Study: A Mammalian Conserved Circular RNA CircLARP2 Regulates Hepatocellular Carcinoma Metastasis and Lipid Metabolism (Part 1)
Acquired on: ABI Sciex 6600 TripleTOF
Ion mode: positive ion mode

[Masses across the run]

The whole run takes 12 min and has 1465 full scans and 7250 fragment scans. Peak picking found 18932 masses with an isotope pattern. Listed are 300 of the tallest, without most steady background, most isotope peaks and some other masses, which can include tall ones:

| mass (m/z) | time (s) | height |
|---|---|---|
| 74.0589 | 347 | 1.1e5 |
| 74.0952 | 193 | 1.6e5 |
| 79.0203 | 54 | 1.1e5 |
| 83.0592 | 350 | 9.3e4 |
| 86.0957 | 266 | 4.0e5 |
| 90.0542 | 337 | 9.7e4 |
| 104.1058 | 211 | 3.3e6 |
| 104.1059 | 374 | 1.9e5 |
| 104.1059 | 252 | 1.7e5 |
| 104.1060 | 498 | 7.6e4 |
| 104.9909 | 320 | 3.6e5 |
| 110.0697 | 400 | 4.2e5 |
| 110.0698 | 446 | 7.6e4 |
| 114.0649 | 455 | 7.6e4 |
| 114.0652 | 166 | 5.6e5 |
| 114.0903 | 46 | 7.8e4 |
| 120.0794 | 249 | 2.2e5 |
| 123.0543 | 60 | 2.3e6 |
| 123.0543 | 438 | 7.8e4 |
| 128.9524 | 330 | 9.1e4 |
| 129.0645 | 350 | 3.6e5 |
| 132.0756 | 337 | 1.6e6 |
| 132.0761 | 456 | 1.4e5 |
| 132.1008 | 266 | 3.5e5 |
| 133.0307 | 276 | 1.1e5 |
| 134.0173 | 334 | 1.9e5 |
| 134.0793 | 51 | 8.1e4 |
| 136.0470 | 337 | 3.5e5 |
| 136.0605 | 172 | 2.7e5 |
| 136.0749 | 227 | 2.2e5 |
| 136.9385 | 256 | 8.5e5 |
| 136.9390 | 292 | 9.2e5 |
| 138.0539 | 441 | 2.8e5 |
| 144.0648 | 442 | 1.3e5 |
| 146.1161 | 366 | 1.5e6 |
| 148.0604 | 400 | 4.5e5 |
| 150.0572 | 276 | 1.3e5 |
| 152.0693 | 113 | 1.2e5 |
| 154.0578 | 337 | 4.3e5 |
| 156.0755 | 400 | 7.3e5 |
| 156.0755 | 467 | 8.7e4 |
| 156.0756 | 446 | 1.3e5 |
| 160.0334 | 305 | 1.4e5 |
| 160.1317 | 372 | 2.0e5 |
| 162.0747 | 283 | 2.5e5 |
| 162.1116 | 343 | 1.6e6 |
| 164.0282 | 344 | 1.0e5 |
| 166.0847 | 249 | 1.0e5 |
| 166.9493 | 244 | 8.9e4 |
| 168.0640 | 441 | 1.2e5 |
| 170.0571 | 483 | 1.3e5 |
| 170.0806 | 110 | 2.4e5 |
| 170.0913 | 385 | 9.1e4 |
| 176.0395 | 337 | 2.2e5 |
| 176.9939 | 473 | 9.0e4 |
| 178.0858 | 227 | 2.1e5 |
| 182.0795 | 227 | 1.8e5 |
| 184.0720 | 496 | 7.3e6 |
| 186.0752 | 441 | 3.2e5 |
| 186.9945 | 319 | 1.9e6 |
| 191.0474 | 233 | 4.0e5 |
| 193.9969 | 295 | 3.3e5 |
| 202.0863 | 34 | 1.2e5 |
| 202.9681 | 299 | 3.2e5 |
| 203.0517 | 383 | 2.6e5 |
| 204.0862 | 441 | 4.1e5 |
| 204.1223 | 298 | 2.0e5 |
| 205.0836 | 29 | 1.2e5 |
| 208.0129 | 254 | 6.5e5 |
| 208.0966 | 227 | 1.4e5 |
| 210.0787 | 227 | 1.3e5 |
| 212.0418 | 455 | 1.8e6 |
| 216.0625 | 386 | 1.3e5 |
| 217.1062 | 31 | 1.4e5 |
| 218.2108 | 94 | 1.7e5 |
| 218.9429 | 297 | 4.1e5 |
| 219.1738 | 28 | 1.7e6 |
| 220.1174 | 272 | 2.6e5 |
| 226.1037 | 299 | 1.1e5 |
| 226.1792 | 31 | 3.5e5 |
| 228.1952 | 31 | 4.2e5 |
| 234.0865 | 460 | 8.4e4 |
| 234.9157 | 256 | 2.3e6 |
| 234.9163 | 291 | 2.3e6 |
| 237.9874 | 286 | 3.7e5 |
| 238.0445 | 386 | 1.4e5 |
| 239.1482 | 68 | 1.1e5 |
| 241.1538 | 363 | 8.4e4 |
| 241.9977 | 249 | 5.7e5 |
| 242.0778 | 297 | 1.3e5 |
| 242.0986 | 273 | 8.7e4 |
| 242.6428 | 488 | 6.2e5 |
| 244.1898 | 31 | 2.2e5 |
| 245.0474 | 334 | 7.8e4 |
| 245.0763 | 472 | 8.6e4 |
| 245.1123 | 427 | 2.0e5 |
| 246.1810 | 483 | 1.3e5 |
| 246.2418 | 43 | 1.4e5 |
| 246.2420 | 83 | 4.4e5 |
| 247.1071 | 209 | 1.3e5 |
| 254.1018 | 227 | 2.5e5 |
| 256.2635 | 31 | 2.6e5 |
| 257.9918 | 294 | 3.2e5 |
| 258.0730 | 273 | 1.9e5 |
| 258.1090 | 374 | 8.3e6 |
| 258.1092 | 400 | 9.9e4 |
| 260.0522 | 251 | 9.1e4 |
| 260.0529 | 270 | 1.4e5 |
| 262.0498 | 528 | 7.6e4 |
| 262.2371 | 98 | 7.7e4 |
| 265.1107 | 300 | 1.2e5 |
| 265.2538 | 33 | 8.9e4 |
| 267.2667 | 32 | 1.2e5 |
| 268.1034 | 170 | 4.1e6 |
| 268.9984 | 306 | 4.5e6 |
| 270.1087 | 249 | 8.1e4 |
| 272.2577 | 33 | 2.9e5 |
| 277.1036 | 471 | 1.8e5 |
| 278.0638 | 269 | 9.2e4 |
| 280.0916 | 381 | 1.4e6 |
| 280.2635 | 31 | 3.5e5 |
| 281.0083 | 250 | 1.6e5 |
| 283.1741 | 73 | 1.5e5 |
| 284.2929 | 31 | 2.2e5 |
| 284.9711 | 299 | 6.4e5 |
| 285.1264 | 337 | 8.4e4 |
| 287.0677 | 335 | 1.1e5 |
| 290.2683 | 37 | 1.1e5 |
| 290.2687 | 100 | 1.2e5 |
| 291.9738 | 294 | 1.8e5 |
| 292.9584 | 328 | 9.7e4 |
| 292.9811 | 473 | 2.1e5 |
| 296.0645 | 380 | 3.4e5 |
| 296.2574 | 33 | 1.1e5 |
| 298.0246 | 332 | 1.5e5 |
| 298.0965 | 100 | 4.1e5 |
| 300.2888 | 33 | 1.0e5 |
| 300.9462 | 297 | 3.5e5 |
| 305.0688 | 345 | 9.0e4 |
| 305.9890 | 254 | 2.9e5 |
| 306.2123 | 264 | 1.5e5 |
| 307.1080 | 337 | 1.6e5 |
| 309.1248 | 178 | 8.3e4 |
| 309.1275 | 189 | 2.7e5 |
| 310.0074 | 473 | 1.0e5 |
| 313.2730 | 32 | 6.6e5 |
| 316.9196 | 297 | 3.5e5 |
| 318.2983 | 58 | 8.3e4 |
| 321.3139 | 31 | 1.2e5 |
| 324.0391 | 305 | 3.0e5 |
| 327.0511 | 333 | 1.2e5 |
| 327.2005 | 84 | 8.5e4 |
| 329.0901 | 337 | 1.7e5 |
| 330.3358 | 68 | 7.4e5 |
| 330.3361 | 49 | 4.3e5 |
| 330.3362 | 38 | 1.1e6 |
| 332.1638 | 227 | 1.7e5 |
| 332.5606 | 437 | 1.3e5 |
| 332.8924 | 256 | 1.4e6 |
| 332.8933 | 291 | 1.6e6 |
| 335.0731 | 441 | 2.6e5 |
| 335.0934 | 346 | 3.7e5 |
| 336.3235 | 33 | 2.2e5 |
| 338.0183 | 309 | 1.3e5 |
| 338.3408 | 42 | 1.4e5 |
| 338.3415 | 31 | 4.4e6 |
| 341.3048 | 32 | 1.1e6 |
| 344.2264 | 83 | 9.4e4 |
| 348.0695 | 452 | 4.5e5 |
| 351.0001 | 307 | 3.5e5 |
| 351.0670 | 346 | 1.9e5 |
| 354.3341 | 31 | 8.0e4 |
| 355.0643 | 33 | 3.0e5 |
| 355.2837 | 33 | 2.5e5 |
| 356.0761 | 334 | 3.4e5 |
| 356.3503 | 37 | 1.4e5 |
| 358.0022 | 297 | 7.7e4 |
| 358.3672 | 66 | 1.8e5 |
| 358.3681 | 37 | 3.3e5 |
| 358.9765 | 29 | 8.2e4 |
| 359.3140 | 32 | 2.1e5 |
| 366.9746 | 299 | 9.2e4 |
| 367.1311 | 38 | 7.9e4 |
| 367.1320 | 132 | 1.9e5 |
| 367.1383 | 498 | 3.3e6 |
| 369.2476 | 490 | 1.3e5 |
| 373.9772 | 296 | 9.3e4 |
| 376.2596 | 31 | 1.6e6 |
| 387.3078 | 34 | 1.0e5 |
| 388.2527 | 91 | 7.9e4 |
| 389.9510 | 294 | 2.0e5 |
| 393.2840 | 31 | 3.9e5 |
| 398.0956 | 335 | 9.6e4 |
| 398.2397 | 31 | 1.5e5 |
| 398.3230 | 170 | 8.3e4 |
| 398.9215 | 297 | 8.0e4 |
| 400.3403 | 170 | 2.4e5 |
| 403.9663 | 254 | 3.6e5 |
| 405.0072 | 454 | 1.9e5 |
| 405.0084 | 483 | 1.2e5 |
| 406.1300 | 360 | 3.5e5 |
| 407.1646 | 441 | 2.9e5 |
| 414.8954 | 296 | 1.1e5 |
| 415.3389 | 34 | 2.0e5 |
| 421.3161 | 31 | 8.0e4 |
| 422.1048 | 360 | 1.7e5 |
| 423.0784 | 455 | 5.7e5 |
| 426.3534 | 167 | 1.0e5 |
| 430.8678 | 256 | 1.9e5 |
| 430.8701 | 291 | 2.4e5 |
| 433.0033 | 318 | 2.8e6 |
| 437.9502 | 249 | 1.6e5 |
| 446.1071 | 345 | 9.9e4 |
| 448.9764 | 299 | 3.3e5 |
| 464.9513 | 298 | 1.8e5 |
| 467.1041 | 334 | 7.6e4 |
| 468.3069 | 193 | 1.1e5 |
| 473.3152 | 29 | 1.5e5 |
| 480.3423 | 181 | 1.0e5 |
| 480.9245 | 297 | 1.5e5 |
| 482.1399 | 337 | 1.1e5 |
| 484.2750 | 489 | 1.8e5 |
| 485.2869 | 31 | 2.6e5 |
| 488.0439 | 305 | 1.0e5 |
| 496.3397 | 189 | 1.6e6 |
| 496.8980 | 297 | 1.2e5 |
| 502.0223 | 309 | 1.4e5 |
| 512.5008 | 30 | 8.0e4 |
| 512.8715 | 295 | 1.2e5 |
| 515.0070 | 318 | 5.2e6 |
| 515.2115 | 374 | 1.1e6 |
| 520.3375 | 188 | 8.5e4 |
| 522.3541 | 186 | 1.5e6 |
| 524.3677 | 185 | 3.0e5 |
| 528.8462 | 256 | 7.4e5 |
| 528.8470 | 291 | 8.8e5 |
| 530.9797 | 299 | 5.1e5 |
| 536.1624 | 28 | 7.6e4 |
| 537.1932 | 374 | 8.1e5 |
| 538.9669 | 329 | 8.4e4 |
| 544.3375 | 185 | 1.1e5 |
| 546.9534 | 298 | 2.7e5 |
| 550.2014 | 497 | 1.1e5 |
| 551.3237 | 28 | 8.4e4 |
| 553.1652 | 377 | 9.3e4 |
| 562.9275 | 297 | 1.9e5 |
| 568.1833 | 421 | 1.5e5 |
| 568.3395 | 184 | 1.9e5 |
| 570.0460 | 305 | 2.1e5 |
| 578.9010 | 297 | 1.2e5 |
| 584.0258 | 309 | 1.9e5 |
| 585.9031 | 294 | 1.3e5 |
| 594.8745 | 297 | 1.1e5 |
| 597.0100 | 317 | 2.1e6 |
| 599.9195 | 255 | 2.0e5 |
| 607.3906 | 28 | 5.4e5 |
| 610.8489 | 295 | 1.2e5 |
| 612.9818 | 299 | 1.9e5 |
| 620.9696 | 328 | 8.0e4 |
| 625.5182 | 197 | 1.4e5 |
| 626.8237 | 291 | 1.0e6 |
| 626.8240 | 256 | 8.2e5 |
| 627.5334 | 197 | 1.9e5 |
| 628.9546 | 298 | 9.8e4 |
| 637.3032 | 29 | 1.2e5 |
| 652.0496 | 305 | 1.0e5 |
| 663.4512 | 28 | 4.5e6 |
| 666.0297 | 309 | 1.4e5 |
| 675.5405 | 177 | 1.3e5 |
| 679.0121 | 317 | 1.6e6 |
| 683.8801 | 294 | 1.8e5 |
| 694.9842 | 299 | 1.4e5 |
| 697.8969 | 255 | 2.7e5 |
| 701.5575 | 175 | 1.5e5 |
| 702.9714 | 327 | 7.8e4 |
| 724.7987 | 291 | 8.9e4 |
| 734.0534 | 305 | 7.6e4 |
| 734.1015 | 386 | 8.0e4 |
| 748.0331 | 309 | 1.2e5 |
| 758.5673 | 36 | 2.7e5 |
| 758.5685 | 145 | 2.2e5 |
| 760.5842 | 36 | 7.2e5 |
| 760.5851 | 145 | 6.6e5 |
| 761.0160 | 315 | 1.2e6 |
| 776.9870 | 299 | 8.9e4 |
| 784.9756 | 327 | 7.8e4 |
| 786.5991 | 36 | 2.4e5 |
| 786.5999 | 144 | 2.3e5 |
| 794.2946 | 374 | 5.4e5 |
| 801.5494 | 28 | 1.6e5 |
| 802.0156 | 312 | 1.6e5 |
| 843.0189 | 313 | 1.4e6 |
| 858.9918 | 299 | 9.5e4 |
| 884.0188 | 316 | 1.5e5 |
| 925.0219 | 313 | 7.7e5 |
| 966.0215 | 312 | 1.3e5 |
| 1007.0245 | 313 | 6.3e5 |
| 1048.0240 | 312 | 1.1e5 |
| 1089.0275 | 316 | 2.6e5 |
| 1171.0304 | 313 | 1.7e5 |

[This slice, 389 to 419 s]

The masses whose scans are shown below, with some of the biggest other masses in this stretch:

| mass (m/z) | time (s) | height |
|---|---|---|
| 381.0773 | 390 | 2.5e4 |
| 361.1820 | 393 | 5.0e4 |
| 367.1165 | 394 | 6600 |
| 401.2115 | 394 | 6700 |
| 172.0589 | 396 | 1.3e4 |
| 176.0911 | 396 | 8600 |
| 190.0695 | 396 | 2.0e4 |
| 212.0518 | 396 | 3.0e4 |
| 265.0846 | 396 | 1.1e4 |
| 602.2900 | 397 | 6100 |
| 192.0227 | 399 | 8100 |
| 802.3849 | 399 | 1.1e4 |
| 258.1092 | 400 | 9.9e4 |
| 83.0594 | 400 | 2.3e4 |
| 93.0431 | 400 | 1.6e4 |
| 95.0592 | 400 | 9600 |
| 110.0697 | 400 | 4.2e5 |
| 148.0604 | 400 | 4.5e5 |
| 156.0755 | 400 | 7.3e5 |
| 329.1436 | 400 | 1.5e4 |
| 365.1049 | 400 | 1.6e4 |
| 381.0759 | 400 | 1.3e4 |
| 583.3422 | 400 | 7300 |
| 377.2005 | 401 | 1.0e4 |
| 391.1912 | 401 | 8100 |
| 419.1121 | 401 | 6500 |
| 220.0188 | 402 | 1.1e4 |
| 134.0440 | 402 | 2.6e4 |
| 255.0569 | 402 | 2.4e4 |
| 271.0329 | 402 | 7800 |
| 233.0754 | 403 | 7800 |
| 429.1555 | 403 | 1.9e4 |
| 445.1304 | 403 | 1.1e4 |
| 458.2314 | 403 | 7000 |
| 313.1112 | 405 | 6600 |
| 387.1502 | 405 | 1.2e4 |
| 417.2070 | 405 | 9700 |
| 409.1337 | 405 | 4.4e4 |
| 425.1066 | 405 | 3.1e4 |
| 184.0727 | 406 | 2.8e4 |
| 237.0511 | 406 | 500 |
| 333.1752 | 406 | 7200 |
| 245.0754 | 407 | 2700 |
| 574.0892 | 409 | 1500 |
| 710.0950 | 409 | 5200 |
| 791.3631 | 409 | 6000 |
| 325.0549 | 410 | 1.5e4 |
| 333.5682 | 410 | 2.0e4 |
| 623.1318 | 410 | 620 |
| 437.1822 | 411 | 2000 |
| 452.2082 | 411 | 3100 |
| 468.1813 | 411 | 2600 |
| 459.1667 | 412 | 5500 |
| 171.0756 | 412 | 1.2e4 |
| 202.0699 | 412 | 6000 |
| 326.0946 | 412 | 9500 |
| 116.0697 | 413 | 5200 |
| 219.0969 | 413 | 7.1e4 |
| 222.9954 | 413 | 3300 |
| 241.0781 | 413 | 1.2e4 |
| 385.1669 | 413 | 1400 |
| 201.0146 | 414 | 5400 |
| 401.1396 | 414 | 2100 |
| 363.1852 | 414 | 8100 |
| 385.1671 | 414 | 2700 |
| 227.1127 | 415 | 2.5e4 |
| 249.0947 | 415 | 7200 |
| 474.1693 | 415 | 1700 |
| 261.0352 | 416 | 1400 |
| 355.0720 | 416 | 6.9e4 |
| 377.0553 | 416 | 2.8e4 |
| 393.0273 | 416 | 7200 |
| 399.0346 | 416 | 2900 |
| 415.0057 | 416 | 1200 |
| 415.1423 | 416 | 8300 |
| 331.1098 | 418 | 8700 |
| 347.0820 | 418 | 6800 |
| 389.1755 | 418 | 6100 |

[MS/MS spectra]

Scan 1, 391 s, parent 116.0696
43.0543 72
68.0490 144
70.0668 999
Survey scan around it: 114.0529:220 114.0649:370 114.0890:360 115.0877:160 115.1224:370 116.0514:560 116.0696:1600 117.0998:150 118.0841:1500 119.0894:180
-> Ion formula C5H10NO2+; adduct and structure open. This scan alone may not settle the call.

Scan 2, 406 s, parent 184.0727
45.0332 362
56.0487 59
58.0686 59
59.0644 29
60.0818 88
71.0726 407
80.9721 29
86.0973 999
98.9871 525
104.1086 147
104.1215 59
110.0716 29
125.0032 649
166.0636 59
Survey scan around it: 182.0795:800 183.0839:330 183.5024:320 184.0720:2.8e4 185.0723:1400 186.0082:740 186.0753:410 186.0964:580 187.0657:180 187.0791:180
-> Ion formula C5H15NO4P+; adduct and structure open.
Fragment ions:
45.0332: C2H5O+
56.0487: C3H6N+
60.0818: C3H10N+
86.0973: C5H12N+ (H3PO4 lost)
166.0636: C5H13NO3P+ (H2O lost)

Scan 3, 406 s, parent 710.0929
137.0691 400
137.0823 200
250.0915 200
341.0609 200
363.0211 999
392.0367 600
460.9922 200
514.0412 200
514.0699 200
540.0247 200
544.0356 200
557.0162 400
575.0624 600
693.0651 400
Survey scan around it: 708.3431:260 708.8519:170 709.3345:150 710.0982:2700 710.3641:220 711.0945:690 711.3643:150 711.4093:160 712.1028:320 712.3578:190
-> Mass differences fit NH3 to 693.0651. No confident formula. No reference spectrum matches.

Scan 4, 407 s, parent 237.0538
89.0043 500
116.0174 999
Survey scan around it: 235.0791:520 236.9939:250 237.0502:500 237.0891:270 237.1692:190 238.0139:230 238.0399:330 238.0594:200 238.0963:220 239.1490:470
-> Best ion formula, uncertain: C7H13N2O5S+. Another ion of the same compound would help confirm this.
Fragment ions:
89.0043: C3H5OS+
116.0174: C4H6NOS+

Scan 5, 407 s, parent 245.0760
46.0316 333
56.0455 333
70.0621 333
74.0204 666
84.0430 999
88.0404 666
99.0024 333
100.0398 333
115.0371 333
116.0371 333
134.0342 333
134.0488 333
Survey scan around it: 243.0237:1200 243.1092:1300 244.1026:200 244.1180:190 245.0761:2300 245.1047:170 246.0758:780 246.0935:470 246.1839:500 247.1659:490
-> Ion formula C9H13N2O6+; adduct and structure open. This scan alone may not settle the call.

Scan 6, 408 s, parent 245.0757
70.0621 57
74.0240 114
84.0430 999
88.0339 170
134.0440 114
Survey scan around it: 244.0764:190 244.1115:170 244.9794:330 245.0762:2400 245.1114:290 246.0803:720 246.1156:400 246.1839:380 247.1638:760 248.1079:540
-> By mass alone: 74.0240 C2H4NO2+. No confident formula. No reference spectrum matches.

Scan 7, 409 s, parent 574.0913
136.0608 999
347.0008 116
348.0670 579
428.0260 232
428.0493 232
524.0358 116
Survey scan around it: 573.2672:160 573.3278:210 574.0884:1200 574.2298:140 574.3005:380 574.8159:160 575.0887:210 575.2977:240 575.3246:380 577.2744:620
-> Likely formula C16H25N5O14P2 ([M+H]+, ion C16H26N5O14P2+). Class: Purine nucleotides. The spectrum may be mixed.
Ranked candidates for C16H25N5O14P2 [M+H]+:
CC1OC(OP(=O)(O)OP(=O)(O)OCC2OC(n3cnc4c(N)ncnc43)C(O)C2O)C(O)C(O)C1O, p=27%
CC(OP(=O)(OCC1OC(n2cnc3c(N)ncnc32)C(O)C1O)OP(=O)(O)O)C(O)C(O)C(O)C=O, p=5%
none of these, p=68%

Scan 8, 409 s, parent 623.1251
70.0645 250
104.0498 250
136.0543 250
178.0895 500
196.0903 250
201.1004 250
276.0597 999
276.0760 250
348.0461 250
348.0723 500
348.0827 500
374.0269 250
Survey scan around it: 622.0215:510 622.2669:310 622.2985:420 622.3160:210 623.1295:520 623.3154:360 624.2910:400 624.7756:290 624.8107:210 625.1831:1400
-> By mass alone: 104.0498 C7H6N+, 70.0645 C4H8N+. Commonly read as 70.0645 (proline immonium), though other structures fit. No confident formula. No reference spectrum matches. The spectrum may be mixed.

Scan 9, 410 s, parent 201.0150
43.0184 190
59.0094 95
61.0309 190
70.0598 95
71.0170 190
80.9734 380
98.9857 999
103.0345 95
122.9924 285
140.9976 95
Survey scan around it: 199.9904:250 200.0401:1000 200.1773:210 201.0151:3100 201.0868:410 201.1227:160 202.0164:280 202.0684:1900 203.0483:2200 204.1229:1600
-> Likely formula C4H9O7P ([M+H]+, ion C4H10O7P+).

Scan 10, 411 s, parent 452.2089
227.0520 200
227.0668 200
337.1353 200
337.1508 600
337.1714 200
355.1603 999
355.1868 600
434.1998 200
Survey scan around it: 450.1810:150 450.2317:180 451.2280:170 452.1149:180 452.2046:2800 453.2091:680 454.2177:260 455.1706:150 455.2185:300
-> Likely formula C18H31N5O7 ([M+Na]+, ion C18H31N5NaO7+). Another ion of the same compound would help confirm this.
Fragment ions:
337.1353: C14H22N2NaO6+
337.1508: C15H21N4O5+
355.1868: C17H27N2O6+ (CH4N3NaO lost)
434.1998: C18H29N5NaO6+ (H2O lost)

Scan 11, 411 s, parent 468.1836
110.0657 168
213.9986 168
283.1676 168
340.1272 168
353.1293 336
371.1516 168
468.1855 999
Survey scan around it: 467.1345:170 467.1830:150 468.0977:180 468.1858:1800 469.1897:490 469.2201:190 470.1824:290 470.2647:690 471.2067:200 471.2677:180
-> Comes out with scan 10, and the two masses fit one molecule, C18H31N5O7, as [M+Na]+ there and [M+K]+ here. So this ion is probably C18H31KN5O7+.
Fragment ions:
283.1676: C14H28KO3+
468.1855: C18H31KN5O7+ (precursor)

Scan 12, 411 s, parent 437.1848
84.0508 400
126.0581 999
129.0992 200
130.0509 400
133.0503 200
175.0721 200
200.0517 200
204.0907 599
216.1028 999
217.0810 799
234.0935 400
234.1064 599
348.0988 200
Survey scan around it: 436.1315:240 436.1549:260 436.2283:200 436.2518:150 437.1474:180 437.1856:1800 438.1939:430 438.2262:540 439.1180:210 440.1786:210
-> C21H22FN8O2+ fits the precursor's mass; [M+H]+ of C21H21FN8O2. Structure not assigned.
Fragment ions:
200.0517: C12H7FNO+
216.1028: C13H14NO2+
217.0810: C9H9N6O+
234.0935: C13H13FNO2+
348.0988: C17H11FN7O+ (C4H11NO lost)

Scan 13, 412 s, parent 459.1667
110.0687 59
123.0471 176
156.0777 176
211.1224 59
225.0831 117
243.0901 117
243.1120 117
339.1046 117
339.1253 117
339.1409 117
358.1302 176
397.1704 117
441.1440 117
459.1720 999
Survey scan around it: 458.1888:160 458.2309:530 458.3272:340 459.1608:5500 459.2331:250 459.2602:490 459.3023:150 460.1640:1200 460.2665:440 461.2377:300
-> Best ion formula, uncertain: C16H28N4NaO10+. Another ion of the same compound would help confirm this.
Fragment ions:
110.0687: C3H9N3Na+
211.1224: C14H15N2+
397.1704: C15H26N4NaO7+ (CH2O3 lost)
459.1720: C16H28N4NaO10+ (precursor)

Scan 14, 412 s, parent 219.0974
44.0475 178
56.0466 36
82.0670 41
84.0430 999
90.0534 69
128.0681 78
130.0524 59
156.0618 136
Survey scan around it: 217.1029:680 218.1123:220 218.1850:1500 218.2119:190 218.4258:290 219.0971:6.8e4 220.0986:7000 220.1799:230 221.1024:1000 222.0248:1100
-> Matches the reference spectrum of Gamma-Glutamylalanine. Formula C8H14N2O5, ion [M+H]+, structure O=C(CCC(N)C(=O)O)NC(C)C(=O)O.
Fragment ions:
84.0430: C4H6NO+
90.0534: C3H8NO2+

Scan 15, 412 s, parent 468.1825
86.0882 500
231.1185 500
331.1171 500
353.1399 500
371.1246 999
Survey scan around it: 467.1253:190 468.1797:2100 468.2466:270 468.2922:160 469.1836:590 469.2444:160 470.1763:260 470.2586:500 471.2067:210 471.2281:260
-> Appears at about the same time as scan 10, and the two masses fit one molecule, C18H31N5O7, as [M+Na]+ there and [M+K]+ here. That would make the ion C18H31KN5O7+.

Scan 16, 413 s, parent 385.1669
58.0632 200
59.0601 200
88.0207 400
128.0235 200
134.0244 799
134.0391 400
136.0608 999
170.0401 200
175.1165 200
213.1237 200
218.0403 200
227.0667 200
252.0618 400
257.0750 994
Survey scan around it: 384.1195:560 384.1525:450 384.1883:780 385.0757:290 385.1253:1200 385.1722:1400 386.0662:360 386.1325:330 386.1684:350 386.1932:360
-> Best ion formula, uncertain: C14H26N4NaO7+. Another ion of the same compound would help confirm this.
Fragment ions:
59.0601: C2H7N2+
134.0244: C7H4NO2+
136.0608: C4H10NO4+
218.0403: C6H8N3O6+

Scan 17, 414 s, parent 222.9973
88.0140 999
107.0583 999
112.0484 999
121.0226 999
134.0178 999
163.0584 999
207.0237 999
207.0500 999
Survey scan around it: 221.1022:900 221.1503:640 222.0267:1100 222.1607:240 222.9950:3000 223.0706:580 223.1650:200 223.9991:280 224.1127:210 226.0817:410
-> Appears at about the same time as scan 9, and together they fit one molecule, C4H9O7P, as [M+H]+ there and [M+Na]+ here. That would make the ion C4H9NaO7P+.

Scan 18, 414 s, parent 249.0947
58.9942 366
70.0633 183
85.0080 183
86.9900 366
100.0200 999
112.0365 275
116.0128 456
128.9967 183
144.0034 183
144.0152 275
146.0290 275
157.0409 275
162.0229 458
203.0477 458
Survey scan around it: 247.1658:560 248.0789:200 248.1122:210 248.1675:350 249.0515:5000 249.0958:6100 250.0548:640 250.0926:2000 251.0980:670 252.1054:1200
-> Ion formula C9H14N4NaO3+; adduct and structure open. Another ion of the same compound would help confirm this. Some main peaks are unassigned, so the spectrum may be mixed.

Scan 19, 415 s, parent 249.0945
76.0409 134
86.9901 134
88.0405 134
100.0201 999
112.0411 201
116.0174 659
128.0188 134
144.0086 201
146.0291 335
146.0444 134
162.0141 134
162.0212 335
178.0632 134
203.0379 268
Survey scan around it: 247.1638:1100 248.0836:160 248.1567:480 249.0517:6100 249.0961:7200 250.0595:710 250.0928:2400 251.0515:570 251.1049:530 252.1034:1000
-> Ion formula C9H14N4NaO3+; adduct and structure open. Another ion of the same compound would help confirm this. Some main peaks are unassigned, so the spectrum may be mixed.

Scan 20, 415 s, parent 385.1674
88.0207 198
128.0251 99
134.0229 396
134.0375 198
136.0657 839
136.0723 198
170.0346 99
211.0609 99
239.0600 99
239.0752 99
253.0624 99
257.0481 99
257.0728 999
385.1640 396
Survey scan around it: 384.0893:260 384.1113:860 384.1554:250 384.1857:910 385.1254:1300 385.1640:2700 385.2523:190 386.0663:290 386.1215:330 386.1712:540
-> Likely formula C14H26N4O7 ([M+Na]+, ion C14H26N4NaO7+). Another ion of the same compound would help confirm this.
Fragment ions:
134.0229: C7H4NO2+
239.0752: C7H12N4NaO4+
257.0481: C6H10N4NaO6+
257.0728: C8H14N2NaO6+

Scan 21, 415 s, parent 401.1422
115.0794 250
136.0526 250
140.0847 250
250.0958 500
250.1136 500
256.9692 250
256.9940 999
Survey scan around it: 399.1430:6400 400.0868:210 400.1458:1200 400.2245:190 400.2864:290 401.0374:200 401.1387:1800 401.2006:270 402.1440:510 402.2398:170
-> Comes out with scan 20, and together they fit one molecule, C14H26N4O7, as [M+Na]+ there and [M+K]+ here. So this ion is probably C14H26KN4O7+.
Fragment ions:
136.0526: C6H11KN+
140.0847: C6H15KN+
250.0958: C10H17KN3O2+

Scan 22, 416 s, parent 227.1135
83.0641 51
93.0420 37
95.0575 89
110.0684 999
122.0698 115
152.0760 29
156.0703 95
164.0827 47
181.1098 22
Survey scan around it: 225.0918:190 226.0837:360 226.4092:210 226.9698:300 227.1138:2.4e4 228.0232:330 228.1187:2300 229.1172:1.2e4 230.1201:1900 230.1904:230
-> Ion formula C9H15N4O3+; adduct and structure open. This scan alone may not settle the call.

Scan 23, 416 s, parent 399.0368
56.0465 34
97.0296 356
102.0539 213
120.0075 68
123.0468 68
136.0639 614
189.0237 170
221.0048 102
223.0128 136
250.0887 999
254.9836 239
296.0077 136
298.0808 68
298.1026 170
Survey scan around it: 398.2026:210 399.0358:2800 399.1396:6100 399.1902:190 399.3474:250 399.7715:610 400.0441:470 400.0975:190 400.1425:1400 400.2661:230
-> By mass alone: 102.0539 C4H8NO2+, 97.0296 C5H5O2+. No confident formula. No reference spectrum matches. The spectrum may be mixed.

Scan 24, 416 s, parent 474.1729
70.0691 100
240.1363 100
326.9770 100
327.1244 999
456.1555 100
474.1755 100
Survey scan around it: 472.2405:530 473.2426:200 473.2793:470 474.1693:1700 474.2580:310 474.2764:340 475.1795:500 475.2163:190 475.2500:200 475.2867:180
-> [M+H]+ of C20H23N7O7; best candidate, uncertain: Folinic acid, Nc1nc(=O)c2c([nH]1)NCC(CNc1ccc(C(=O)NC(CCC(=O)O)C(=O)O)cc1)N2C=O.
Ranked candidates for C20H23N7O7 [M+H]+:
Folinic acid, Nc1nc(=O)c2c([nH]1)NCC(CNc1ccc(C(=O)NC(CCC(=O)O)C(=O)O)cc1)N2C=O, p=61%
none of these, p=39%

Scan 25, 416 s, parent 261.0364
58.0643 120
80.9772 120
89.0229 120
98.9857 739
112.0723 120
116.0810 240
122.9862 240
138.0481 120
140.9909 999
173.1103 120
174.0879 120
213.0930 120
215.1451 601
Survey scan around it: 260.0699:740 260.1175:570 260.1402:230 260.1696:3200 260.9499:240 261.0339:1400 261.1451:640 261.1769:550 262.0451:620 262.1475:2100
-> Best ion formula, uncertain: C6H14O9P+. Some main peaks are unassigned, so the spectrum may be mixed. The spectrum may be mixed.

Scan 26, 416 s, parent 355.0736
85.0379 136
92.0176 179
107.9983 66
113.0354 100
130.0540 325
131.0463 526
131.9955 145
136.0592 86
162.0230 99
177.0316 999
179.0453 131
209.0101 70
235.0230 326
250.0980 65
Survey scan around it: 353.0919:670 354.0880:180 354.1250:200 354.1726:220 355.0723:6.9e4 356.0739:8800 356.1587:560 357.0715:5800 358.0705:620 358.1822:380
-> [M+H]+ of C10H18N4O6S2; probably Cys-Gly disulfide, NC(CSSCC(N)C(=O)NCC(=O)O)C(=O)NCC(=O)O or a near isomer.
Fragment ions:
92.0176: C2H6NOS+
113.0354: C4H5N2O2+
131.0463: C4H7N2O3+
136.0592: C4H10NO4+
162.0230: C5H8NO3S+
177.0316: C5H9N2O3S+
179.0453: C8H7N2O3+
209.0101: C6H9O6S+

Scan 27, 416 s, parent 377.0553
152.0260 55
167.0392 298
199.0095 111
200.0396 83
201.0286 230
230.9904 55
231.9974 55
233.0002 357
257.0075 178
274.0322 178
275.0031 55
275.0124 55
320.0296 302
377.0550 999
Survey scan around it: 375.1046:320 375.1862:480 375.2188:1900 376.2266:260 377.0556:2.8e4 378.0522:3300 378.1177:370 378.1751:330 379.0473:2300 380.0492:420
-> Elutes with scan 26, and the two masses fit one molecule, C10H18N4O6S2, as [M+H]+ there and [M+Na]+ here. That would make the ion C10H18N4NaO6S2+.
Ranked candidates for C10H18N4O6S2 [M+Na]+:
Cys-Gly disulfide, NC(CSSCC(N)C(=O)NCC(=O)O)C(=O)NCC(=O)O, p=47%
NCC(=O)NC(CSSCC(NC(=O)CN)C(=O)O)C(=O)O, p=6%
NCC(=O)NC(CSSCC(N)C(=O)NCC(=O)O)C(=O)O, p=4%
none of these, p=43%
Fragment ions:
167.0392: C6H7N4S+
200.0396: C5H14NO3S2+
230.9904: C7H7N2O3S2+
274.0322: C9H12N3O3S2+
377.0550: C10H18N4NaO6S2+ (precursor)

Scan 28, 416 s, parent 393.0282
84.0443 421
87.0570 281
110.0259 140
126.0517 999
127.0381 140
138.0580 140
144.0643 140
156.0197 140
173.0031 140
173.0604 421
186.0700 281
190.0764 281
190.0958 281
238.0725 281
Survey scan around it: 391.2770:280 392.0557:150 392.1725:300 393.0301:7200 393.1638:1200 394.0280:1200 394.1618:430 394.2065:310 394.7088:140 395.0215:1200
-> Comes out with scan 26, and the two masses fit one molecule, C10H18N4O6S2, as [M+H]+ there and [M+K]+ here. Tentatively Cys-Gly disulfide, NC(CSSCC(N)C(=O)NCC(=O)O)C(=O)NCC(=O)O or a related isomer (C10H18N4O6S2, [M+K]+). Another ion of the same compound would help confirm this.
Fragment ions:
84.0443: C4H6NO+
110.0259: C2H8NO2S+
138.0580: C4H12NO2S+
144.0643: C6H10NO3+
190.0958: C10H12N3O+

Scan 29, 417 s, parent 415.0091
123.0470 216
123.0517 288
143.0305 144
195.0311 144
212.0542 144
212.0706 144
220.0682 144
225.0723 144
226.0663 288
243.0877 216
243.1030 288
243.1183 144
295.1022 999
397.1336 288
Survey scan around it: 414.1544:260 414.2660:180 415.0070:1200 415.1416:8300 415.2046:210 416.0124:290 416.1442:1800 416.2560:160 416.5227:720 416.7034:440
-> Best ion formula, uncertain: C10H17KN4NaO6S2+. Another ion of the same compound would help confirm this. The spectrum may be mixed.
Fragment ions:
123.0470: C4H11O2S+
243.0877: C7H16N4NaO2S+
295.1022: C10H16N4NaO5+

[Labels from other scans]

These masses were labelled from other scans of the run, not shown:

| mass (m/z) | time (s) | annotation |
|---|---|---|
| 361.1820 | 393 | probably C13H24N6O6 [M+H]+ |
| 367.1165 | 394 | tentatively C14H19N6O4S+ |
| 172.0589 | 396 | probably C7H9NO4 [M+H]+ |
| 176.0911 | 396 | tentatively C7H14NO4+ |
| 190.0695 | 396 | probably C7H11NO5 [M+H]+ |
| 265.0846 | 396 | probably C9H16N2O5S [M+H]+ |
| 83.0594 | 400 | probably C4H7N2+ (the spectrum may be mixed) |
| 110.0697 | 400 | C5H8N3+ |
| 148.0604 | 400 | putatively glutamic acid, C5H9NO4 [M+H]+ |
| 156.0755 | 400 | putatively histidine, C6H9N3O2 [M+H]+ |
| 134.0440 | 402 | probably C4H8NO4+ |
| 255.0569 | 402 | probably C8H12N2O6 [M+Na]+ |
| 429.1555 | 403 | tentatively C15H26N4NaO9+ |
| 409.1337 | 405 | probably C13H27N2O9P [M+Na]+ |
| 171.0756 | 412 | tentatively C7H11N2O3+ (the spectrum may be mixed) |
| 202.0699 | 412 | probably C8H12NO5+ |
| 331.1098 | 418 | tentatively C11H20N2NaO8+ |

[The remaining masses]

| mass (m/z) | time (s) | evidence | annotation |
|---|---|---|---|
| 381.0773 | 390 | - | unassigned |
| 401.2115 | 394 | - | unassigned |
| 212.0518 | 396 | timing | probably [M+Na]+ of the molecule that gives 190.0695 (C7H11NO5) |
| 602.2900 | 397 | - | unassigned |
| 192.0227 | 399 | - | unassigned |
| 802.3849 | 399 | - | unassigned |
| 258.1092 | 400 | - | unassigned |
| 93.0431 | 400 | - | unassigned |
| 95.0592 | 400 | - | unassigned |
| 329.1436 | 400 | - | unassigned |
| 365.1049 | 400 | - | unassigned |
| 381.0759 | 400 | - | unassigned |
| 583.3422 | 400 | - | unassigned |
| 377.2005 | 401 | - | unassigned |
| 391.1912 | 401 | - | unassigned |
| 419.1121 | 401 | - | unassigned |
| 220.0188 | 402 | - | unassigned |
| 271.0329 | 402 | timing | probably [M+K]+ of the molecule that gives 255.0569 (C8H12N2O6) |
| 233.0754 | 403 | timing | probably [M+H]+ of the molecule that gives 255.0569 (C8H12N2O6) |
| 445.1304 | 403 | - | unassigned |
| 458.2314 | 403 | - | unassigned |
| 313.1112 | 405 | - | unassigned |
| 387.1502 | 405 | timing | probably [M+H]+ of the molecule that gives 409.1337 (C13H27N2O9P) |
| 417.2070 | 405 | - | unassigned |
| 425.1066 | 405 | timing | probably [M+K]+ of the molecule that gives 409.1337 (C13H27N2O9P) |
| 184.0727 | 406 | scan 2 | C5H15NO4P+ |
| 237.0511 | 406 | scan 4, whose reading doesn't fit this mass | unassigned |
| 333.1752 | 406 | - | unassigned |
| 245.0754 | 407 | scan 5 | probably C9H13N2O6+ |
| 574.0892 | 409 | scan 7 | probably C16H25N5O14P2 [M+H]+ (the spectrum may be mixed) |
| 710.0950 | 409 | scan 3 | unassigned |
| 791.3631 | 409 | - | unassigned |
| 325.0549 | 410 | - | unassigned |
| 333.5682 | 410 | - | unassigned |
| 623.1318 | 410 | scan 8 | unassigned |
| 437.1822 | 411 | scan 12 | probably C21H21FN8O2 [M+H]+ |
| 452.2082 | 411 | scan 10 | probably C18H31N5O7 [M+Na]+ |
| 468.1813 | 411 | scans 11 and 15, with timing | probably [M+K]+ of the molecule that gives 452.2082 (C18H31N5O7) |
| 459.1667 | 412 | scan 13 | tentatively C16H28N4NaO10+ |
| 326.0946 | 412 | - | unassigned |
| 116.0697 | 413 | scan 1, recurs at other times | probably C5H10NO2+ (perhaps background, or a peak's tail) |
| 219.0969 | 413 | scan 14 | putatively Gamma-Glutamylalanine, C8H14N2O5 [M+H]+ |
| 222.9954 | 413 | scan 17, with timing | probably [M+Na]+ of the molecule that gives 201.0146 (C4H9O7P) |
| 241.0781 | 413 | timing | probably [M+Na]+ of the molecule that gives 219.0969 (putatively Gamma-Glutamylalanine) |
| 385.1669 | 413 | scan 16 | tentatively C14H26N4NaO7+ |
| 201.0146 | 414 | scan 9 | probably C4H9O7P [M+H]+ |
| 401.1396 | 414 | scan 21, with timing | probably [M+K]+ of the molecule that gives 385.1671 (C14H26N4O7) |
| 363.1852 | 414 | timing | probably [M+H]+ of the molecule that gives 385.1671 (C14H26N4O7) |
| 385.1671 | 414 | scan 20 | probably C14H26N4O7 [M+Na]+ |
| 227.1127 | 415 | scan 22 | probably C9H15N4O3+ |
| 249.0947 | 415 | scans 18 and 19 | probably C9H14N4NaO3+ (the spectrum may be mixed) |
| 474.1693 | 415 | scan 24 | tentatively Folinic acid, C20H23N7O7 [M+H]+ |
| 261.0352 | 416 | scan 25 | tentatively C6H14O9P+ (the spectrum may be mixed) |
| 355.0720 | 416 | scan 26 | likely Cys-Gly disulfide or an isomer, C10H18N4O6S2 [M+H]+ |
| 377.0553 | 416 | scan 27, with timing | probably [M+Na]+ of the molecule that gives 355.0720 (likely Cys-Gly disulfide or an isomer) |
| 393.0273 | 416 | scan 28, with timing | probably [M+K]+ of the molecule that gives 355.0720 (likely Cys-Gly disulfide or an isomer) |
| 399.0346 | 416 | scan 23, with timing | probably [M+2Na-H]+ of the molecule that gives 355.0720 (likely Cys-Gly disulfide or an isomer) |
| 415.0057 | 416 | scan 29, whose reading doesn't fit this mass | unassigned |
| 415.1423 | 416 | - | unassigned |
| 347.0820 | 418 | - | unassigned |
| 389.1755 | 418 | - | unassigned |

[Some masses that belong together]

- At 396 s, 2 masses probably come from one molecule, C7H11NO5: 190.0695 [M+H]+ and 212.0518 [M+Na]+.
- At 402 s, 3 masses probably come from one molecule, C8H12N2O6: 255.0569 [M+Na]+, 233.0754 [M+H]+ and 271.0329 [M+K]+.
- At 405 s, 3 masses probably come from one molecule, C13H27N2O9P: 409.1337 [M+Na]+, 387.1502 [M+H]+ and 425.1066 [M+K]+.
- At 411 s, 2 masses probably come from one molecule, C18H31N5O7: 452.2082 [M+Na]+ and 468.1813 [M+K]+.
- At 413 s, 2 masses probably come from one molecule, putatively Gamma-Glutamylalanine (C8H14N2O5): 219.0969 [M+H]+ and 241.0781 [M+Na]+.
- At 414 s, 2 masses probably come from one molecule, C4H9O7P: 201.0146 [M+H]+ and 222.9954 [M+Na]+.
- At 414 s, 3 masses probably come from one molecule, C14H26N4O7: 385.1671 [M+Na]+, 363.1852 [M+H]+ and 401.1396 [M+K]+.
- At 416 s, 4 masses probably come from one molecule, likely Cys-Gly disulfide or an isomer (C10H18N4O6S2): 355.0720 [M+H]+, 377.0553 [M+Na]+, 393.0273 [M+K]+ and 399.0346 [M+2Na-H]+.